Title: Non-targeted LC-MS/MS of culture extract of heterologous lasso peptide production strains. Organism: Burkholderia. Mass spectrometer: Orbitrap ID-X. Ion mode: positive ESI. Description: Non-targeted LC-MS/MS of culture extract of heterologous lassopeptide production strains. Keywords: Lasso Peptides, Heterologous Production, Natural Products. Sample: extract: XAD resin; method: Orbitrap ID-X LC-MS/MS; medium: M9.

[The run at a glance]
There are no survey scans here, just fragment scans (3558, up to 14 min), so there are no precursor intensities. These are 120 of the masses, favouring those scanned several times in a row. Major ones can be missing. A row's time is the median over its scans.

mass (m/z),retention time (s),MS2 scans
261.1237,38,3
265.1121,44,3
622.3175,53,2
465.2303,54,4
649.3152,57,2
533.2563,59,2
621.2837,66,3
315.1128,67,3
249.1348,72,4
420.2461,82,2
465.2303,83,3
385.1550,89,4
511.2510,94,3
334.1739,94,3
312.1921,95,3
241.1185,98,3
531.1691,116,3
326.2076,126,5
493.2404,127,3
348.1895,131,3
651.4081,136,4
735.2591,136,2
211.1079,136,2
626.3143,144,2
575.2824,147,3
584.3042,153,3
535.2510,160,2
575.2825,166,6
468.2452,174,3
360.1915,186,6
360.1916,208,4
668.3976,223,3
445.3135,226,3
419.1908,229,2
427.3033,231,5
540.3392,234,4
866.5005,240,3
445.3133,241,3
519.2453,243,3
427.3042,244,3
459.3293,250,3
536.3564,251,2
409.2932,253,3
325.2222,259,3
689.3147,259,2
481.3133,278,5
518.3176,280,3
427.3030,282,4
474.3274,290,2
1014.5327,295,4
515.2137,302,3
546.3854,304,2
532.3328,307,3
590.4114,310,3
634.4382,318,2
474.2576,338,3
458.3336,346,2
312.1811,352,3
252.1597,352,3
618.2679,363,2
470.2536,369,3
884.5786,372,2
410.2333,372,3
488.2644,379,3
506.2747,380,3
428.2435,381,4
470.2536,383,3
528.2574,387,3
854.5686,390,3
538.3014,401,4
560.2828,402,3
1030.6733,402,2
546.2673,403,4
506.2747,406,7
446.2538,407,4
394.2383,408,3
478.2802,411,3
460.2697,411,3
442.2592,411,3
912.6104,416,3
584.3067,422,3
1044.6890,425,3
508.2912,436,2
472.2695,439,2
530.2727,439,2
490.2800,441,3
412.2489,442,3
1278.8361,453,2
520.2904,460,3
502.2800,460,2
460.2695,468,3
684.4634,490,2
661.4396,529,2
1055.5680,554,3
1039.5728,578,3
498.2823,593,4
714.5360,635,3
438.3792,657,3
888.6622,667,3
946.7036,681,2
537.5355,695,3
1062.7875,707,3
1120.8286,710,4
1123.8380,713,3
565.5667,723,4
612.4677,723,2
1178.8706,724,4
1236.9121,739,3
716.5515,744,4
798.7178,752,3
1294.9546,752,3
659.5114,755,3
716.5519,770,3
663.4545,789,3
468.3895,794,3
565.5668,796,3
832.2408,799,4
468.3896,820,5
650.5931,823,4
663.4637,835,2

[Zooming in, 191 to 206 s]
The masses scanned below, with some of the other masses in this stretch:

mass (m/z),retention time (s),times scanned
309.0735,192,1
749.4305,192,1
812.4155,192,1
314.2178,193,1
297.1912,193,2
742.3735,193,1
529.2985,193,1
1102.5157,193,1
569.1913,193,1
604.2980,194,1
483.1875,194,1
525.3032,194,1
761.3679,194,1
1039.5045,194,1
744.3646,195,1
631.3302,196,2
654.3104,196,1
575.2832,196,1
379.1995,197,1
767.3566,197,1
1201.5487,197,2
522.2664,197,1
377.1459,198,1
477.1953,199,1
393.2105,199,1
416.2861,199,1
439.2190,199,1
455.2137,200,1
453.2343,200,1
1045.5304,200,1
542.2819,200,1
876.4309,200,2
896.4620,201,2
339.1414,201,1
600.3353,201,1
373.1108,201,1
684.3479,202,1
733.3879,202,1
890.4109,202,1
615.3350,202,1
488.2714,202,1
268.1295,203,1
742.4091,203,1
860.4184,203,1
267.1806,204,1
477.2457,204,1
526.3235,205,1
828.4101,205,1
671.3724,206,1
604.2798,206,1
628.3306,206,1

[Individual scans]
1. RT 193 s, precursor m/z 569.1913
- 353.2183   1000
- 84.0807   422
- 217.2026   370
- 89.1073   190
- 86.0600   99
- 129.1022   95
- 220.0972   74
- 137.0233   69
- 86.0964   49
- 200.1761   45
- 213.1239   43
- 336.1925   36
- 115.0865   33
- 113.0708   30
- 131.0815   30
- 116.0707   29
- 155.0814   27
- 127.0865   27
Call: By mass alone: 129.1022 C6H13N2O+, 89.1073 C4H13N2+, 86.0600 C4H8NO+, 84.0807 C5H10N+. Commonly read as 84.0807 (lysine or pipecolate immonium), though other structures fit. No confident formula. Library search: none.

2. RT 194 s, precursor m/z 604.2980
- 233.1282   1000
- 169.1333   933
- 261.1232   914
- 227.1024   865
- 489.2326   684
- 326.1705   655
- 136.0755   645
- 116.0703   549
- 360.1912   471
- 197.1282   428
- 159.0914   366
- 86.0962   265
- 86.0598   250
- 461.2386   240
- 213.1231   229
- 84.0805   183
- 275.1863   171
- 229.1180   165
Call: Likely beta-casochemotide-1, CC(C)C(NC(=O)C1CCCN1C(=O)C(N)Cc1ccc(O)cc1)C(=O)NC(CCC(=O)O)C(=O)N1CCCC1C(=O)O or a close isomer (C29H41N5O9, [M+H]+). Likely class: Polypeptides.
Peak assignments: 489.2326 = C24H33N4O7+ (C5H9NO2 lost); 461.2386 = C23H33N4O6+ (C6H9NO3 lost); 360.1912 = C19H26N3O4+; 326.1705 = C15H24N3O5+; 275.1863 = C15H23N4O+; 261.1232 = C14H17N2O3+; 233.1282 = C13H17N2O2+; 229.1180 = C10H17N2O4+; 227.1024 = C10H15N2O4+; 213.1231 = C10H17N2O3+; 197.1282 = C10H17N2O2+; 169.1333 = C9H17N2O+; 159.0914 = C10H11N2+; 136.0755 = C8H10NO+; 116.0703 = C5H10NO2+; 86.0962 = C5H12N+; 86.0598 = C4H8NO+; 84.0805 = C5H10N+

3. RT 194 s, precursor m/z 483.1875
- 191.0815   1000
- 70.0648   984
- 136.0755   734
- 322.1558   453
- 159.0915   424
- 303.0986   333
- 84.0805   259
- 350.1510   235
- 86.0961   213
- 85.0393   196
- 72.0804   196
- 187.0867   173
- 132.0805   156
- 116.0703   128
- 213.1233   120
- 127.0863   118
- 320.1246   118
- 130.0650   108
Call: Best ion formula, uncertain: C24H27N4O7+. Another ion of the same compound would help confirm this.
Peak assignments: 350.1510 = C22H22O4+•; 322.1558 = C21H22O3+•; 320.1246 = C15H18N3O5+ (C9H9NO2 lost); 213.1233 = C10H17N2O3+; 191.0815 = C10H11N2O2+; 187.0867 = C11H11N2O+; 159.0915 = C10H11N2+; 136.0755 = C8H10NO+; 132.0805 = C9H10N+; 130.0650 = C9H8N+; 127.0863 = C6H11N2O+; 116.0703 = C5H10NO2+; 86.0961 = C5H12N+; 85.0393 = C3H5N2O+; 84.0805 = C5H10N+; 72.0804 = C4H10N+; 70.0648 = C4H8N+

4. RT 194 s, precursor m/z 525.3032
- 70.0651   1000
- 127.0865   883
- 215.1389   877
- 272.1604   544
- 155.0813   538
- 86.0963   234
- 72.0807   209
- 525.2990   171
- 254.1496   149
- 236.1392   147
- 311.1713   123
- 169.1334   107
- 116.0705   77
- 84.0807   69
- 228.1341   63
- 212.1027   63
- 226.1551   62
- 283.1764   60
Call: Best ion formula, uncertain: C24H41N6O7+.
Peak assignments: 525.2990 = C24H41N6O7+ (precursor); 311.1713 = C14H23N4O4+; 283.1764 = C13H23N4O3+; 272.1604 = C12H22N3O4+; 254.1496 = C12H20N3O3+; 236.1392 = C12H18N3O2+; 228.1341 = C10H18N3O3+; 226.1551 = C11H20N3O2+; 215.1389 = C10H19N2O3+; 212.1027 = C9H14N3O3+; 169.1334 = C9H17N2O+; 155.0813 = C7H11N2O2+; 127.0865 = C6H11N2O+; 116.0705 = C5H10NO2+; 86.0963 = C5H12N+; 84.0807 = C5H10N+; 72.0807 = C4H10N+; 70.0651 = C4H8N+

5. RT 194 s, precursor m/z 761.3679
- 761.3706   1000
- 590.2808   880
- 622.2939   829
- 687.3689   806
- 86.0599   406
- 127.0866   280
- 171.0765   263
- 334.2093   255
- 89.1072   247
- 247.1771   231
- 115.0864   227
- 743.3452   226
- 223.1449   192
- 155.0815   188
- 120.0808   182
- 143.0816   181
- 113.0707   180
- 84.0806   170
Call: Best ion formula, uncertain: C31H53N8O14+. The call may need more than this one scan.
Peak assignments: 761.3706 = C31H53N8O14+ (precursor); 247.1771 = C10H23N4O3+; 223.1449 = C12H19N2O2+; 171.0765 = C7H11N2O3+; 155.0815 = C7H11N2O2+; 143.0816 = C6H11N2O2+; 127.0866 = C6H11N2O+; 120.0808 = C8H10N+; 115.0864 = C5H11N2O+; 113.0707 = C5H9N2O+; 89.1072 = C4H13N2+; 86.0599 = C4H8NO+; 84.0806 = C5H10N+

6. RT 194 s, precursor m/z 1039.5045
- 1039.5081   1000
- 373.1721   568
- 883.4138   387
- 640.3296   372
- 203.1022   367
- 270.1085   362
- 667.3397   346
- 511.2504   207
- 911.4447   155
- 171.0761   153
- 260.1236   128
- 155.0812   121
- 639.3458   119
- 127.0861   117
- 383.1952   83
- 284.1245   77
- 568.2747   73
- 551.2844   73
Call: By mass alone: 171.0761 C7H11N2O3+, 155.0812 C7H11N2O2+, 127.0861 C6H11N2O+. No confident formula. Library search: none.

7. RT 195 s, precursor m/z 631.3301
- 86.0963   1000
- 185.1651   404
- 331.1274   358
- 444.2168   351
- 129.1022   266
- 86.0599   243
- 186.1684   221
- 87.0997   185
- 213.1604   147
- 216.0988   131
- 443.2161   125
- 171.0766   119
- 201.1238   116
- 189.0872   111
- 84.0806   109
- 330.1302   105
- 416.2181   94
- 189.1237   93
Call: By mass alone: 171.0766 C7H11N2O3+, 129.1022 C6H13N2O+, 86.0963 C5H12N+, 86.0599 C4H8NO+, 84.0806 C5H10N+. Commonly read as 86.0963 (leucine or isoleucine immonium), though other structures fit. No confident formula. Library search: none.

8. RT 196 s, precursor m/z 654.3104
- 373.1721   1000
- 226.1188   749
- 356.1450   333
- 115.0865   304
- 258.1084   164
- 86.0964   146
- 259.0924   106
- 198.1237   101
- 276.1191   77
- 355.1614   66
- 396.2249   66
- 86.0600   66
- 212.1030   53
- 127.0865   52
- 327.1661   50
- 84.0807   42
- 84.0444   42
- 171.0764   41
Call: Ion C28H44N7O11+, likely [M+H]+ of C28H43N7O11; structure open. Likely class: Polypeptides.
Peak assignments: 373.1721 = C15H25N4O7+; 356.1450 = C15H22N3O7+; 355.1614 = C15H23N4O6+; 327.1661 = C14H23N4O5+; 259.0924 = C10H15N2O6+; 258.1084 = C10H16N3O5+; 226.1188 = C10H16N3O3+; 212.1030 = C9H14N3O3+; 198.1237 = C9H16N3O2+; 171.0764 = C7H11N2O3+; 127.0865 = C6H11N2O+; 115.0865 = C5H11N2O+; 86.0964 = C5H12N+; 86.0600 = C4H8NO+; 84.0807 = C5H10N+; 84.0444 = C4H6NO+

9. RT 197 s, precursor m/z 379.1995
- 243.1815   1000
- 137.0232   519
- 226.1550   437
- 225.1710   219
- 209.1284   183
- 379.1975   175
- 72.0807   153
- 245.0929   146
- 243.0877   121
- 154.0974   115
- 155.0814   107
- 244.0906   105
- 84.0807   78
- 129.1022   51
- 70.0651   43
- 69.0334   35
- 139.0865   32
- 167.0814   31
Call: By mass alone: 155.0814 C7H11N2O2+, 154.0974 C7H12N3O+, 129.1022 C6H13N2O+, 84.0807 C5H10N+, 72.0807 C4H10N+. No confident formula. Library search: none.

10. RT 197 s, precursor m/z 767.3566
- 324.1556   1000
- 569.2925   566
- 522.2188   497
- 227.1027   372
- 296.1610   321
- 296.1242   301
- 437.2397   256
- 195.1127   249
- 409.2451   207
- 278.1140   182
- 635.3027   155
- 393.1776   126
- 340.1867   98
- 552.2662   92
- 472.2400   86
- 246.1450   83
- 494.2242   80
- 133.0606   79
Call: Ion C33H51N8O13+, likely [M+H]+ of C33H50N8O13; structure open. Likely class: Polypeptides.
Peak assignments: 635.3027 = C29H43N6O10+ (C4H8N2O3 lost); 227.1027 = C10H15N2O4+; 195.1127 = C10H15N2O2+; 133.0606 = C4H9N2O3+

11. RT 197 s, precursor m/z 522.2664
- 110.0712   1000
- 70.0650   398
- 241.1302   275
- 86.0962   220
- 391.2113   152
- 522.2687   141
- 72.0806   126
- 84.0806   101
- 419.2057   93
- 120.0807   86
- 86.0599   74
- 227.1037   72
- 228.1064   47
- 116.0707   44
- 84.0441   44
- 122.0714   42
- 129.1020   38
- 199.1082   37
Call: By mass alone: 120.0807 C8H10N+, 110.0712 C5H8N3+, 86.0962 C5H12N+, 86.0599 C4H8NO+, 84.0806 C5H10N+, 72.0806 C4H10N+, 70.0650 C4H8N+. Commonly read as 110.0712 (histidine immonium), 86.0962 (leucine or isoleucine immonium), 70.0650 (proline immonium), though other structures fit. No confident formula. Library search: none.

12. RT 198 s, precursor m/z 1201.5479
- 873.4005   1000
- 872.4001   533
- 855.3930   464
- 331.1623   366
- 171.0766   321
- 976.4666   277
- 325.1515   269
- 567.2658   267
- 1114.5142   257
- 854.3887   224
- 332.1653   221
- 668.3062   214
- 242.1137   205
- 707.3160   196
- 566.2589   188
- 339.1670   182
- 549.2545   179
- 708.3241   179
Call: By mass alone: 171.0766 C7H11N2O3+. No confident formula. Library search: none.

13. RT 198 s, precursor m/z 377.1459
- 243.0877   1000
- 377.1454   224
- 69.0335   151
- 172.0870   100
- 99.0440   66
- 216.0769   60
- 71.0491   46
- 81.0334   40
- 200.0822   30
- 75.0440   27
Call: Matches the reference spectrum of Riboflavin. Formula C17H20N4O6, ion [M+H]+, structure c12cc(C)c(C)cc1nc1c(O)nc(=O)nc-1n2CC(O)C(O)C(O)CO.
Peak assignments: 377.1454 = C17H21N4O6+ (precursor); 243.0877 = C12H11N4O2+ (C5H10O4 lost); 216.0769 = C11H10N3O2+ (C6H11NO4 lost); 200.0822 = C11H10N3O+ (C6H11NO5 lost); 172.0870 = C10H10N3+; 99.0440 = C5H7O2+; 81.0334 = C5H5O+; 75.0440 = C3H7O2+; 71.0491 = C4H7O+; 69.0335 = C4H5O+

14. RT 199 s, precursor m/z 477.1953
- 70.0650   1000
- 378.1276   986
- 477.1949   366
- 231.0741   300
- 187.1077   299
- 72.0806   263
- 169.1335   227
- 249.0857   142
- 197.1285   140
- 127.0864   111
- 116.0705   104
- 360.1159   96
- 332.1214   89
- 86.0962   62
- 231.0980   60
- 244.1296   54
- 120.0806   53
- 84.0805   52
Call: Ion C20H30N4NaO8+, likely [M+Na]+ of C20H30N4O8; structure open. Another ion of the same compound would help confirm this.
Peak assignments: 477.1949 = C20H30N4NaO8+ (precursor); 378.1276 = C15H21N3NaO7+ (C5H9NO lost); 360.1159 = C15H19N3NaO6+ (C5H11NO2 lost); 332.1214 = C14H19N3NaO5+ (C6H11NO3 lost); 244.1296 = C10H18N3O4+; 231.0741 = C10H12N2NaO3+; 197.1285 = C10H17N2O2+; 187.1077 = C8H15N2O3+; 169.1335 = C9H17N2O+; 127.0864 = C6H11N2O+; 120.0806 = C8H10N+; 116.0705 = C5H10NO2+; 86.0962 = C5H12N+; 84.0805 = C5H10N+; 72.0806 = C4H10N+; 70.0650 = C4H8N+

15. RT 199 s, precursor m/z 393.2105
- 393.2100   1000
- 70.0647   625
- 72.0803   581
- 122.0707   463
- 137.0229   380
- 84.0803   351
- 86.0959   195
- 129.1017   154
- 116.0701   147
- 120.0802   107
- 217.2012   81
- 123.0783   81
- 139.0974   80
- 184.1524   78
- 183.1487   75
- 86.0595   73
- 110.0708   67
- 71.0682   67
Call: By mass alone: 139.0974 C6H11N4+, 137.0229 C7H5O3+, 129.1017 C6H13N2O+, 122.0707 C6H8N3+, 120.0802 C8H10N+, 116.0701 C5H10NO2+, 110.0708 C5H8N3+, 86.0959 C5H12N+, 86.0595 C4H8NO+, 84.0803 C5H10N+, 72.0803 C4H10N+, 70.0647 C4H8N+. Commonly read as 120.0802 (phenylalanine immonium), 86.0959 (leucine or isoleucine immonium), 84.0803 (lysine or pipecolate immonium), though other structures fit. No confident formula. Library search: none.

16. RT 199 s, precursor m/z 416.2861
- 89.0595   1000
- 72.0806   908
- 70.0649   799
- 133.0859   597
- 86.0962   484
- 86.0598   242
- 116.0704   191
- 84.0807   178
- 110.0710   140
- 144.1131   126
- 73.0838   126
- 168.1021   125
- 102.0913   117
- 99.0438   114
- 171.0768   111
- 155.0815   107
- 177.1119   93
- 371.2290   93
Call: Best ion formula, uncertain: C18H42NO9+. Likely class: Organooxygen compounds. This scan alone may not settle the call.
Peak assignments: 177.1119 = C8H17O4+; 168.1021 = C9H14NO2+; 99.0438 = C5H7O2+; 89.0595 = C4H9O2+

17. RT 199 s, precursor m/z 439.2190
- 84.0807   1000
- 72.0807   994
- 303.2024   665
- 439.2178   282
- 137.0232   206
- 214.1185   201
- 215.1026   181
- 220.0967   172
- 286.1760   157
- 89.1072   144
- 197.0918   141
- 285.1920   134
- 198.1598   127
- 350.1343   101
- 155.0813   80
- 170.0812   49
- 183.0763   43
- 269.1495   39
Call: Ion C20H31N4O7+, likely [M+H]+ of C20H30N4O7; structure open.
Peak assignments: 439.2178 = C20H31N4O7+ (precursor); 350.1343 = C16H20N3O6+ (C4H11NO lost); 303.2024 = C13H27N4O4+ (C7H4O3 lost); 286.1760 = C13H24N3O4+ (C7H7NO3 lost); 285.1920 = C13H25N4O3+ (C7H6O4 lost); 220.0967 = C12H14NO3+; 215.1026 = C9H15N2O4+; 214.1185 = C9H16N3O3+; 198.1598 = C10H20N3O+; 197.0918 = C9H13N2O3+; 183.0763 = C8H11N2O3+; 170.0812 = C8H12NO3+; 155.0813 = C7H11N2O2+; 137.0232 = C7H5O3+; 89.1072 = C4H13N2+; 84.0807 = C5H10N+; 72.0807 = C4H10N+

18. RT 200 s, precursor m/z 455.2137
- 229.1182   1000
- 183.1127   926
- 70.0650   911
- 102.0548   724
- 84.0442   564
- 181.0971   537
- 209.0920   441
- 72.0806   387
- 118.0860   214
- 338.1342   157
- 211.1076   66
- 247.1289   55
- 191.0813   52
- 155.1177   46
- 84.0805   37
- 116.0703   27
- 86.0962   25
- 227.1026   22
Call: Appears at about the same time as scan 14, and the two masses fit one molecule, C20H30N4O8, as [M+Na]+ there and [M+H]+ here. So this ion is probably C20H31N4O8+.
Peak assignments: 338.1342 = C15H20N3O6+ (C5H11NO2 lost); 247.1289 = C10H19N2O5+; 229.1182 = C10H17N2O4+; 211.1076 = C10H15N2O3+; 209.0920 = C10H13N2O3+; 191.0813 = C10H11N2O2+; 183.1127 = C9H15N2O2+; 181.0971 = C9H13N2O2+; 155.1177 = C8H15N2O+; 118.0860 = C5H12NO2+; 102.0548 = C4H8NO2+; 84.0442 = C4H6NO+; 72.0806 = C4H10N+; 70.0650 = C4H8N+
Structure candidates for C20H32N4O9 [M+H-H2O]+, most likely first: CC(C)C(NC(=O)C(CCC(=O)O)NC(=O)C1CCCN1C(=O)C(N)CCC(=O)O)C(=O)O (in silico): 10%; not listed: 90%

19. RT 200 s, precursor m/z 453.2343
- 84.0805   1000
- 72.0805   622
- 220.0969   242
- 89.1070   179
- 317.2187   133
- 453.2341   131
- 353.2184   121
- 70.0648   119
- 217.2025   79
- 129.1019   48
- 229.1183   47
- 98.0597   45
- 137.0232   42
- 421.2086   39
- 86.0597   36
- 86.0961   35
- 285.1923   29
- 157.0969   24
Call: Best ion formula, uncertain: C21H33N4O7+. Another ion of the same compound would help confirm this.
Peak assignments: 453.2341 = C21H33N4O7+ (precursor); 353.2184 = C17H29N4O4+ (C4H4O3 lost); 317.2187 = C14H29N4O4+ (C7H4O3 lost); 229.1183 = C10H17N2O4+; 220.0969 = C12H14NO3+; 217.2025 = C10H25N4O+; 137.0232 = C7H5O3+; 129.1019 = C6H13N2O+; 98.0597 = C5H8NO+; 89.1070 = C4H13N2+; 84.0805 = C5H10N+; 72.0805 = C4H10N+; 70.0648 = C4H8N+

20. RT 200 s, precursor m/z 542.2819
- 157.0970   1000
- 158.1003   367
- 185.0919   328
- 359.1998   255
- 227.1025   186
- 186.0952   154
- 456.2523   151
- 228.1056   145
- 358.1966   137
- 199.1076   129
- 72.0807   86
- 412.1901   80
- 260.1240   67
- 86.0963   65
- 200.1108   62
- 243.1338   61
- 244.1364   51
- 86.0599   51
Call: Ion C24H40N5O9+, likely [M+H]+ of C24H39N5O9; structure open. Likely class: Polypeptides.
Peak assignments: 358.1966 = C16H28N3O6+ (C8H12N2O3 lost); 260.1240 = C10H18N3O5+; 243.1338 = C11H19N2O4+; 227.1025 = C10H15N2O4+; 199.1076 = C9H15N2O3+; 185.0919 = C8H13N2O3+; 157.0970 = C7H13N2O2+; 86.0963 = C5H12N+; 86.0599 = C4H8NO+; 72.0807 = C4H10N+
Structure candidates for C24H39N5O9 [M+H]+, most likely first: CC(C)CC(NC(=O)C(CCC(=O)O)NC(=O)C1CCCN1C(=O)C1CCCN1C(=O)C(N)CO)C(=O)O (in silico): 7%; CCC(C)C(NC(=O)C(CCC(=O)O)NC(=O)C1CCCN1C(=O)C1CCCN1C(=O)C(N)CO)C(=O)O (in silico): 4%; not listed: 89%

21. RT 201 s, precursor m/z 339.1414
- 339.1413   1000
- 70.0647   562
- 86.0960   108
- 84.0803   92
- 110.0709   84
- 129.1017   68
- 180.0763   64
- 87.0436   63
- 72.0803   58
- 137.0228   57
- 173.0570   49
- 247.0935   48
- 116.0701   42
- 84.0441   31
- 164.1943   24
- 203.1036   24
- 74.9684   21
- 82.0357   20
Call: By mass alone: 137.0228 C7H5O3+, 129.1017 C6H13N2O+, 116.0701 C5H10NO2+, 110.0709 C5H8N3+, 87.0436 C4H7O2+, 86.0960 C5H12N+, 84.0803 C5H10N+, 84.0441 C4H6NO+, 72.0803 C4H10N+, 70.0647 C4H8N+. Commonly read as 86.0960 (leucine or isoleucine immonium), 84.0803 (lysine or pipecolate immonium), 70.0647 (proline immonium), though other structures fit. Ranked ion formulas (unconfirmed): C13H19N6O5+ 0.44. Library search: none.

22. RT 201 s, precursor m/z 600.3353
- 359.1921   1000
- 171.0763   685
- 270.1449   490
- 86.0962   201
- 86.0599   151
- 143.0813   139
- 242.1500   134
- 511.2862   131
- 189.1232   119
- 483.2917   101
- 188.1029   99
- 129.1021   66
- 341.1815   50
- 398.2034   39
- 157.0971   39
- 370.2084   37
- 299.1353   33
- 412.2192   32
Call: Ion C26H46N7O9+, likely [M+H]+ of C26H45N7O9; structure open.
Peak assignments: 511.2862 = C23H39N6O7+ (C3H7NO2 lost); 483.2917 = C22H39N6O6+ (C4H7NO3 lost); 359.1921 = C15H27N4O6+; 341.1815 = C15H25N4O5+; 270.1449 = C12H20N3O4+; 242.1500 = C11H20N3O3+; 189.1232 = C8H17N2O3+; 188.1029 = C7H14N3O3+; 171.0763 = C7H11N2O3+; 143.0813 = C6H11N2O2+; 129.1021 = C6H13N2O+; 86.0962 = C5H12N+; 86.0599 = C4H8NO+

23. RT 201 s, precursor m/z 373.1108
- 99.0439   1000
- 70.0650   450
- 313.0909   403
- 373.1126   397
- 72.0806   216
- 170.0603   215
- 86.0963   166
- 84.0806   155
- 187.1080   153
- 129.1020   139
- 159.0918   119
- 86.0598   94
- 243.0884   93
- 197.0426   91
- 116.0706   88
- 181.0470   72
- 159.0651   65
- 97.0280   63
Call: By mass alone: 159.0918 C10H11N2+, 159.0651 C7H11O4+, 129.1020 C6H13N2O+, 116.0706 C5H10NO2+, 99.0439 C5H7O2+, 97.0280 C5H5O2+, 86.0963 C5H12N+, 86.0598 C4H8NO+, 84.0806 C5H10N+, 72.0806 C4H10N+, 70.0650 C4H8N+. Commonly read as 86.0963 (leucine or isoleucine immonium), 84.0806 (lysine or pipecolate immonium), 70.0650 (proline immonium), though other structures fit. Ranked ion formulas (unconfirmed): C12H17N6O8+ 0.18. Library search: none.

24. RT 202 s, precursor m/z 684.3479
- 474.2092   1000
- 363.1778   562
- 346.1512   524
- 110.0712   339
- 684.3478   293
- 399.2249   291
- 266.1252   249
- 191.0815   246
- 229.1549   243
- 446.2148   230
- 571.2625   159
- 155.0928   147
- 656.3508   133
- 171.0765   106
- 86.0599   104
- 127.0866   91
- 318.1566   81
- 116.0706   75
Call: Best ion formula, uncertain: C32H46N9O8+.
Peak assignments: 684.3478 = C32H46N9O8+ (precursor); 656.3508 = C31H46N9O7+ (CO lost); 571.2625 = C26H35N8O7+ (C6H11NO lost); 474.2092 = C21H28N7O6+; 446.2148 = C20H28N7O5+; 399.2249 = C19H27N8O2+; 363.1778 = C16H23N6O4+; 318.1566 = C15H20N5O3+; 266.1252 = C11H16N5O3+; 229.1549 = C11H21N2O3+; 191.0815 = C10H11N2O2+; 171.0765 = C7H11N2O3+; 155.0928 = C6H11N4O+; 127.0866 = C6H11N2O+; 116.0706 = C5H10NO2+; 110.0712 = C5H8N3+; 86.0599 = C4H8NO+

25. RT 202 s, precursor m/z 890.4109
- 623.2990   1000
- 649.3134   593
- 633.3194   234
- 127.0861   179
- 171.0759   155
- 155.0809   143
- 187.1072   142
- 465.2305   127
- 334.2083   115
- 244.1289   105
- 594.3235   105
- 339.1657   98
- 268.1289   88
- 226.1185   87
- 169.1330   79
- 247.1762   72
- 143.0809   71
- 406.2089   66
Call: By mass alone: 171.0759 C7H11N2O3+, 169.1330 C9H17N2O+, 155.0809 C7H11N2O2+, 127.0861 C6H11N2O+. No confident formula. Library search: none.

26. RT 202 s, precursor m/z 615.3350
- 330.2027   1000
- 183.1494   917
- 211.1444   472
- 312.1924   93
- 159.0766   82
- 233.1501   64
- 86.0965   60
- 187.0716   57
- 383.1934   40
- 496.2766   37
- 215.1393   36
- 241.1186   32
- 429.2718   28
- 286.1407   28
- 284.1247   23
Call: Ion C27H47N6O10+, likely [M+H]+ of C27H46N6O10; structure open.
Peak assignments: 330.2027 = C15H28N3O5+; 312.1924 = C15H26N3O4+; 211.1444 = C11H19N2O2+; 183.1494 = C10H19N2O+; 159.0766 = C6H11N2O3+; 86.0965 = C5H12N+

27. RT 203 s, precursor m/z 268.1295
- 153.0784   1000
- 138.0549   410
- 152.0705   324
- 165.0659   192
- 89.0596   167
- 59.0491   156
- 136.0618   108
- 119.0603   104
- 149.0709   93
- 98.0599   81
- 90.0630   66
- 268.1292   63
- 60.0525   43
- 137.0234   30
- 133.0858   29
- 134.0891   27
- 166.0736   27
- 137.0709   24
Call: Ion C12H18N3O4+, likely [M+H]+ of C12H17N3O4; structure open.
Peak assignments: 268.1292 = C12H18N3O4+ (precursor); 165.0659 = C8H9N2O2+ (C4H9NO2 lost); 153.0784 = C8H11NO2+•; 152.0705 = C8H10NO2+ (C4H8N2O2 lost); 149.0709 = C8H9N2O+ (C4H9NO3 lost); 138.0549 = C7H8NO2+ (C5H10N2O2 lost); 119.0603 = C7H7N2+ (C5H11NO4 lost); 98.0599 = C5H8NO+ (C7H10N2O3 lost); 89.0596 = C4H9O2+ (C8H9N3O2 lost); 59.0491 = C3H7O+

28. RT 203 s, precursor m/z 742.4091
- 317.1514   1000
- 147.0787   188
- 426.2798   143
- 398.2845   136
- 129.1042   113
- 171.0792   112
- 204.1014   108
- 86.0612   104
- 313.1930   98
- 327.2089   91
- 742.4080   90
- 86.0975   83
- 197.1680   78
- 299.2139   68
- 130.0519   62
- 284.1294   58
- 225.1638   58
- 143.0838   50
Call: Best ion formula, uncertain: C32H56N9O11+. This scan alone may not settle the call.
Peak assignments: 742.4080 = C32H56N9O11+ (precursor); 327.2089 = C9H27N8O5+; 317.1514 = C18H17N6+; 313.1930 = C8H25N8O5+; 299.2139 = C8H27N8O4+; 225.1638 = C17H21+; 204.1014 = C12H14NO2+; 171.0792 = C10H9N3+•; 147.0787 = C8H9N3+•

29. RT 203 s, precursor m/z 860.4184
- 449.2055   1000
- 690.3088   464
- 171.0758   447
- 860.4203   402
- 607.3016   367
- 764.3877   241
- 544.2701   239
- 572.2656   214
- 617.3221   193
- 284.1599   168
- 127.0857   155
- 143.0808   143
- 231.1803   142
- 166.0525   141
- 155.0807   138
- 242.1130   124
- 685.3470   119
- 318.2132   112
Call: By mass alone: 171.0758 C7H11N2O3+. No confident formula. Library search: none.

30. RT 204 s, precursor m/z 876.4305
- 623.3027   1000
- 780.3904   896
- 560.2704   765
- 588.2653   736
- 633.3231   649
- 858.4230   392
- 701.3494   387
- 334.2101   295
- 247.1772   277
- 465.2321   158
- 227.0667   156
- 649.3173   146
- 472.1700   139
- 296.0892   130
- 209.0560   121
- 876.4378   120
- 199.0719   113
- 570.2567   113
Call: No confident formula. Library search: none.

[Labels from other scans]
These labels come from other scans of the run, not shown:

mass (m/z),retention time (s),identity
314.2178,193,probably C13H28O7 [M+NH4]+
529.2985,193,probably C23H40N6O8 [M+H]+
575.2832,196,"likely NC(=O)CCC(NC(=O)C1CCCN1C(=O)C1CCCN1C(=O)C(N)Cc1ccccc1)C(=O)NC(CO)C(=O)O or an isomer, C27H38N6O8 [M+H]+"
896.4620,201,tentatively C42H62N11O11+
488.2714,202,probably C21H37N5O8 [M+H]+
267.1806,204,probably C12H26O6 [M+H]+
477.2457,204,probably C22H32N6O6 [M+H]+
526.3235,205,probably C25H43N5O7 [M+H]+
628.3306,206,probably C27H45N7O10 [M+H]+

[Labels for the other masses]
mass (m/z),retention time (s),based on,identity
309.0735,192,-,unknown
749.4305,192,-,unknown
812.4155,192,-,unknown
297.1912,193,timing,probably [M+H]+ of the molecule that gives 314.2178 (C13H28O7)
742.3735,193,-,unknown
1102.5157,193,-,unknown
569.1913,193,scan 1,unknown
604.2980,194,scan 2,"likely beta-casochemotide-1 or an isomer, C29H41N5O9 [M+H]+"
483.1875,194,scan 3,tentatively C24H27N4O7+
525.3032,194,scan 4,tentatively C24H41N6O7+
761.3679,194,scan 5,tentatively C31H53N8O14+
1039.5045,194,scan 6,unknown
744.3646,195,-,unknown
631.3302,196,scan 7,unknown
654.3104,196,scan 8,probably C28H43N7O11 [M+H]+
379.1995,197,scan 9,unknown
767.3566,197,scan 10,probably C33H50N8O13 [M+H]+
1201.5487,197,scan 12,unknown
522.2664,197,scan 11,unknown
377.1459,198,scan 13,"putatively Riboflavin, C17H20N4O6 [M+H]+"
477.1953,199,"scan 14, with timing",probably [M+Na]+ of the molecule that gives 455.2137 (C20H30N4O8)
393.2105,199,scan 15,unknown
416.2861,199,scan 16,tentatively C18H42NO9+
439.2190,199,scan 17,probably C20H30N4O7 [M+H]+
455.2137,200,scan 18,probably C20H30N4O8 [M+H]+
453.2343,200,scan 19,tentatively C21H33N4O7+
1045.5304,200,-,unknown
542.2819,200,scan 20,probably C24H39N5O9 [M+H]+
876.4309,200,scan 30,unknown
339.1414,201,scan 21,unknown
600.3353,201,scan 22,probably C26H45N7O9 [M+H]+
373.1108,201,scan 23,unknown
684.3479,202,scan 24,tentatively C32H46N9O8+
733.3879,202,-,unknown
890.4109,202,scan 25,unknown
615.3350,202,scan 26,probably C27H46N6O10 [M+H]+
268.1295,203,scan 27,probably C12H17N3O4 [M+H]+
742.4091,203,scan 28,tentatively C32H56N9O11+
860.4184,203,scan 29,unknown
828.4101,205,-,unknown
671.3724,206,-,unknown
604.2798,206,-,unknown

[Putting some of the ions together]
- At 193 s, 2 masses probably come from one molecule, C13H28O7: 314.2178 [M+NH4]+ and 297.1912 [M+H]+.
- At 200 s, 2 masses probably come from one molecule, C20H30N4O8: 455.2137 [M+H]+ and 477.1953 [M+Na]+.